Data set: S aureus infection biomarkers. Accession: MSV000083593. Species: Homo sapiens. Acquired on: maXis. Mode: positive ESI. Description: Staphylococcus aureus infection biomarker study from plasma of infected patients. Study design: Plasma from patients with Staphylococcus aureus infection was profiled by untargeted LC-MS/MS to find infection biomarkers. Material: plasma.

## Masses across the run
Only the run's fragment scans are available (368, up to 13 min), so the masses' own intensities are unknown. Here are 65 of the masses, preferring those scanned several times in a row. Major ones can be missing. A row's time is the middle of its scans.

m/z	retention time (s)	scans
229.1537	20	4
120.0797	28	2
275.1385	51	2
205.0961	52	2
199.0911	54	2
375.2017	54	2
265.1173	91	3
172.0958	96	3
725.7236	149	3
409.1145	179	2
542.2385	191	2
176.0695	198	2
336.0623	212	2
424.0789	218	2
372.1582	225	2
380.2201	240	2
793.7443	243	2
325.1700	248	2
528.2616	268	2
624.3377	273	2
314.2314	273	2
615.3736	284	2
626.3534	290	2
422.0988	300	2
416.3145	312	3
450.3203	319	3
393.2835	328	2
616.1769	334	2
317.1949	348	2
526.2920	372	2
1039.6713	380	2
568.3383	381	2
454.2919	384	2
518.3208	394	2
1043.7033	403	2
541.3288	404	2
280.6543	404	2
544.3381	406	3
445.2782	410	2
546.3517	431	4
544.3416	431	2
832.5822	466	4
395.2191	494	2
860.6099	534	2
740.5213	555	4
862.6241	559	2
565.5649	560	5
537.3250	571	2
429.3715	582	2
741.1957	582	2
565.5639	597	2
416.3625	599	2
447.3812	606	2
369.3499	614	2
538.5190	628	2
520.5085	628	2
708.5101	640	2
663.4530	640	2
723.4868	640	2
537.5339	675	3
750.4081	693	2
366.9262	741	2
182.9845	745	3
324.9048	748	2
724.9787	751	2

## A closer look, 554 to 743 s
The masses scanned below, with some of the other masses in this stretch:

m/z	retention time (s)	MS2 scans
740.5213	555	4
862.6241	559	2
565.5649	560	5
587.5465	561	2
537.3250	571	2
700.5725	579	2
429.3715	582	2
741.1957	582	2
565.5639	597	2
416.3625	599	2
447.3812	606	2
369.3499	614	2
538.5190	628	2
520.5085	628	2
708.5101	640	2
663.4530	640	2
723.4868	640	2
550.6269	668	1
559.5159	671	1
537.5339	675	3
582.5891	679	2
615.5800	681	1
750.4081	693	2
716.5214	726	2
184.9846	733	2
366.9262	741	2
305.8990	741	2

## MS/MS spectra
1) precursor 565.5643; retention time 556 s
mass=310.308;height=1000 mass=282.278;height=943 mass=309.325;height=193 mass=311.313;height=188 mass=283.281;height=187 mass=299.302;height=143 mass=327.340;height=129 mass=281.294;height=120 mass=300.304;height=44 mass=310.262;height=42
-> [M+H]+ of C36H72N2O2; probably N-[2-(hexadecanoylamino)ethyl]octadecanamide, CCCCCCCCCCCCCCCCCC(=O)NCCNC(=O)CCCCCCCCCCCCCCC or a near isomer. Likely class: Fatty Acyls.
Peak assignments:
281.294 C18H37N2+
282.278 C18H36NO+
309.325 C20H41N2+
310.308 C20H40NO+

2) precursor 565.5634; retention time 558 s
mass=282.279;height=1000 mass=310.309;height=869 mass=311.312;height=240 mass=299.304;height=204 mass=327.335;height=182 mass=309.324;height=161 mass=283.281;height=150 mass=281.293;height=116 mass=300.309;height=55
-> [M+H]+ of C36H72N2O2; probably N-[2-(hexadecanoylamino)ethyl]octadecanamide, CCCCCCCCCCCCCCCCCC(=O)NCCNC(=O)CCCCCCCCCCCCCCC or a near isomer. Likely class: Fatty Acyls.
Peak assignments:
281.293 C18H37N2+
282.279 C18H36NO+
299.304 C18H39N2O+
309.324 C20H41N2+
310.309 C20H40NO+
327.335 C20H43N2O+

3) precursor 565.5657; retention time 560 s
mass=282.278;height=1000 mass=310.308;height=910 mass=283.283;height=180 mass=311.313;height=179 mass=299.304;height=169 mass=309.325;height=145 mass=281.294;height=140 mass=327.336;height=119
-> [M+H]+ of C36H72N2O2; probably N-[2-(hexadecanoylamino)ethyl]octadecanamide, CCCCCCCCCCCCCCCCCC(=O)NCCNC(=O)CCCCCCCCCCCCCCC or a near isomer. Likely class: Fatty Acyls.
Peak assignments:
281.294 C18H37N2+
282.278 C18H36NO+
299.304 C18H39N2O+
309.325 C20H41N2+
310.308 C20H40NO+
327.336 C20H43N2O+

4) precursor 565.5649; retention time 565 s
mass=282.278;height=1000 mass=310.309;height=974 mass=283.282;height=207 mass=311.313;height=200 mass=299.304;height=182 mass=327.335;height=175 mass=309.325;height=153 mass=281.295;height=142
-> [M+H]+ of C36H72N2O2; probably N-[2-(hexadecanoylamino)ethyl]octadecanamide, CCCCCCCCCCCCCCCCCC(=O)NCCNC(=O)CCCCCCCCCCCCCCC or a near isomer. Likely class: Fatty Acyls.
Peak assignments:
281.295 C18H37N2+
282.278 C18H36NO+
299.304 C18H39N2O+
309.325 C20H41N2+
310.309 C20H40NO+
327.335 C20H43N2O+

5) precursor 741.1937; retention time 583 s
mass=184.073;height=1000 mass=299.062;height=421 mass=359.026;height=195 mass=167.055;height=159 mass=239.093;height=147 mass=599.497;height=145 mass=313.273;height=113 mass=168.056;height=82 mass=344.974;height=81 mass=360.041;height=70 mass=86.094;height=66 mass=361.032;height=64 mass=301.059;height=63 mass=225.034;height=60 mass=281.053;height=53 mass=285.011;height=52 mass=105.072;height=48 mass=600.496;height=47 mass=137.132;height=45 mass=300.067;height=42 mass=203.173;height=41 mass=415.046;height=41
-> Reads as siloxane background ion.

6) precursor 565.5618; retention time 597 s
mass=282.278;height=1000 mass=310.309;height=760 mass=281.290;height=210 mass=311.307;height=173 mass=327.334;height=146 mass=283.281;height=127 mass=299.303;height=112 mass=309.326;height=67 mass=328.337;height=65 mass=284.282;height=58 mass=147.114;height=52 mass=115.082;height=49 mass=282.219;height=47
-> [M+H]+ of C36H72N2O2; probably N-[2-(hexadecanoylamino)ethyl]octadecanamide, CCCCCCCCCCCCCCCCCC(=O)NCCNC(=O)CCCCCCCCCCCCCCC or a near isomer. Likely class: Fatty Acyls.
Peak assignments:
282.278 C18H36NO+
299.303 C18H39N2O+
309.326 C20H41N2+
310.309 C20H40NO+
327.334 C20H43N2O+

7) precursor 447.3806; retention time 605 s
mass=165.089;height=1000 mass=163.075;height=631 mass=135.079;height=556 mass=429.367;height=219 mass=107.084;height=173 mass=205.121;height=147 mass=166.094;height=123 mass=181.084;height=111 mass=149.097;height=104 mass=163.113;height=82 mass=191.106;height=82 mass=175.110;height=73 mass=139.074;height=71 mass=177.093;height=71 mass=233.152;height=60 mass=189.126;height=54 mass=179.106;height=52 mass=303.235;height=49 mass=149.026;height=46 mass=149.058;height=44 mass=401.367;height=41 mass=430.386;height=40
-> Likely formula C29H50O3 ([M+H]+, ion C29H51O3+). Likely class: Prenol lipids.
Possible structures for C29H50O3 [M+H]+ (probability):
Tocopherylquinone, CC1=C(C)C(=O)C(CCC(C)(O)CCCC(C)CCCC(C)CCCC(C)C)=C(C)C1=O 50%
CC1=C(C)C(=O)C2(CCC(C)CCCC(C)CCCC(C)CCCC(C)C)OC2(C)C1=O 6%
CC1=C(C)C2=C(CCC(C)(CCCC(C)CCCC(C)CCCC(C)C)O2)C(C)(O)C1=O 6%
Cc1c(O)c(C)c2c(c1CO)OC(C)(CCCC(C)CCCC(C)CCCC(C)C)CC2 5%
CC1=C(C)C(C)(O)C(=O)C2=C1OC(C)(CCCC(C)CCCC(C)CCCC(C)C)CC2 4%
none of these 29%
Peak assignments:
107.084 C8H11+
135.079 C9H11O+
139.074 C8H11O2+
149.058 C9H9O2+
163.075 C10H11O2+
165.089 C10H13O2+
175.110 C12H15O+
179.106 C11H15O2+
189.126 C13H17O+
191.106 C12H15O2+
205.121 C13H17O2+
233.152 C15H21O2+
429.367 C29H49O2+ (loss of H2O)

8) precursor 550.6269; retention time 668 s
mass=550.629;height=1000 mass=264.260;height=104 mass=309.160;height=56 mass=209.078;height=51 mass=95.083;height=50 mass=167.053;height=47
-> Tentative composition C38H80N+.

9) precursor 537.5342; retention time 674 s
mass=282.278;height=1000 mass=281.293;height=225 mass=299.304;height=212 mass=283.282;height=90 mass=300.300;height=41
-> Tentatively N-[2-(hexadecanoylamino)ethyl]hexadecanamide, CCCCCCCCCCCCCCCC(=O)NCCNC(=O)CCCCCCCCCCCCCCC or a related isomer (C34H68N2O2, [M+H]+). Likely class: Fatty Acyls.
Peak assignments:
281.293 C18H37N2+
282.278 C18H36NO+
299.304 C18H39N2O+

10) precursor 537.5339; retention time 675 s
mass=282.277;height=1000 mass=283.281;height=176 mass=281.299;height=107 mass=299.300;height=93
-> Tentatively N-[2-(hexadecanoylamino)ethyl]hexadecanamide, CCCCCCCCCCCCCCCC(=O)NCCNC(=O)CCCCCCCCCCCCCCC or a related isomer (C34H68N2O2, [M+H]+). Likely class: Fatty Acyls.
Peak assignments:
282.277 C18H36NO+

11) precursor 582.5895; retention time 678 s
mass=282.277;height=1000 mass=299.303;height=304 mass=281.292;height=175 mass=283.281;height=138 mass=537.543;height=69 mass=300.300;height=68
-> Tentatively N-[2-(hexadecanoylamino)ethyl]octadecanamide, CCCCCCCCCCCCCCCCCC(=O)NCCNC(=O)CCCCCCCCCCCCCCC or a related isomer (C36H72N2O2, [M+NH4]+).
Peak assignments:
281.292 C18H37N2+
282.277 C18H36NO+
299.303 C18H39N2O+
300.300 C17H38N3O+

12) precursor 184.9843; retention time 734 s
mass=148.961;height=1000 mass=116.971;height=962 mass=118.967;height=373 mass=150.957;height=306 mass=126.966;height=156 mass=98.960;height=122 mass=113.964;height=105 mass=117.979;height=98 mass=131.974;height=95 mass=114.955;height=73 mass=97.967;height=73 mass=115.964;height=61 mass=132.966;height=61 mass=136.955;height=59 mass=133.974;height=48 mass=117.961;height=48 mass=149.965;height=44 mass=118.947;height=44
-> Reads as inorganic or metal-containing ion.

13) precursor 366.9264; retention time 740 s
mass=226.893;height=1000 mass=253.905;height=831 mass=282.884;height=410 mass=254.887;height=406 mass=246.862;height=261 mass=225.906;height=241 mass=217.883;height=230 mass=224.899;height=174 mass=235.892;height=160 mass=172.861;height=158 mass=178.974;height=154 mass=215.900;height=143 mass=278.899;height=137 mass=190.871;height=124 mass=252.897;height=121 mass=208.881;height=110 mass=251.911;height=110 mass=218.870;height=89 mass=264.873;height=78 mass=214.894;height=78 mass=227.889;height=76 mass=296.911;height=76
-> Reads as inorganic or metal-containing ion.

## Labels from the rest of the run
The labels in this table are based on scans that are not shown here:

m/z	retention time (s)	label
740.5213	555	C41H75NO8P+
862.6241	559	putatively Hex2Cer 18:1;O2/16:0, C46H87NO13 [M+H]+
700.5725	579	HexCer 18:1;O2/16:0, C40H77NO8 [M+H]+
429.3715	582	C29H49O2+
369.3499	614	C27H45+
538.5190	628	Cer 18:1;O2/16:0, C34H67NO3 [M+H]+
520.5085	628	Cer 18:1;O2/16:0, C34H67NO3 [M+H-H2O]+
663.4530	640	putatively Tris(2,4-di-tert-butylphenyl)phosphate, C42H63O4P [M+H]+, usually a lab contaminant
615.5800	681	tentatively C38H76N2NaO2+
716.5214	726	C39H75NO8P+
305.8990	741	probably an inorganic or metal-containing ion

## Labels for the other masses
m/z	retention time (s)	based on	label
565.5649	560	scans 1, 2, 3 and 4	likely N-[2-(hexadecanoylamino)ethyl]octadecanamide or an isomer, C36H72N2O2 [M+H]+, usually a lab contaminant
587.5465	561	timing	probably [M+Na]+ of the molecule that gives 565.5649 (likely N-[2-(hexadecanoylamino)ethyl]octadecanamide or an isomer), usually a lab contaminant
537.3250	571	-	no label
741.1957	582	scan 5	probably a siloxane background ion
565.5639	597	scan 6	likely N-[2-(hexadecanoylamino)ethyl]octadecanamide or an isomer, C36H72N2O2 [M+H]+, usually a lab contaminant
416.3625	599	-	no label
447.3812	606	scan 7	probably C29H50O3 [M+H]+
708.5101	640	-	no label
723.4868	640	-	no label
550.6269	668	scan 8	tentatively C38H80N+
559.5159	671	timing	probably [M+Na]+ of the molecule that gives 537.5339 (tentatively N-[2-(hexadecanoylamino)ethyl]hexadecanamide or an isomer), usually a lab contaminant
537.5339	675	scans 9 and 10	tentatively N-[2-(hexadecanoylamino)ethyl]hexadecanamide or an isomer, C34H68N2O2 [M+H]+, usually a lab contaminant
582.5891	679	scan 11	tentatively N-[2-(hexadecanoylamino)ethyl]octadecanamide or an isomer, C36H72N2O2 [M+NH4]+, usually a lab contaminant
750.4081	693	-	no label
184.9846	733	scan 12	probably an inorganic or metal-containing ion
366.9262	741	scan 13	probably an inorganic or metal-containing ion

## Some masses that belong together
- At 560 s, 2 masses probably come from one molecule, likely N-[2-(hexadecanoylamino)ethyl]octadecanamide or an isomer (C36H72N2O2), usually a lab contaminant: 565.5649 [M+H]+ and 587.5465 [M+Na]+.
- At 675 s, 2 masses probably come from one molecule, tentatively N-[2-(hexadecanoylamino)ethyl]hexadecanamide or an isomer (C34H68N2O2), usually a lab contaminant: 537.5339 [M+H]+ and 559.5159 [M+Na]+.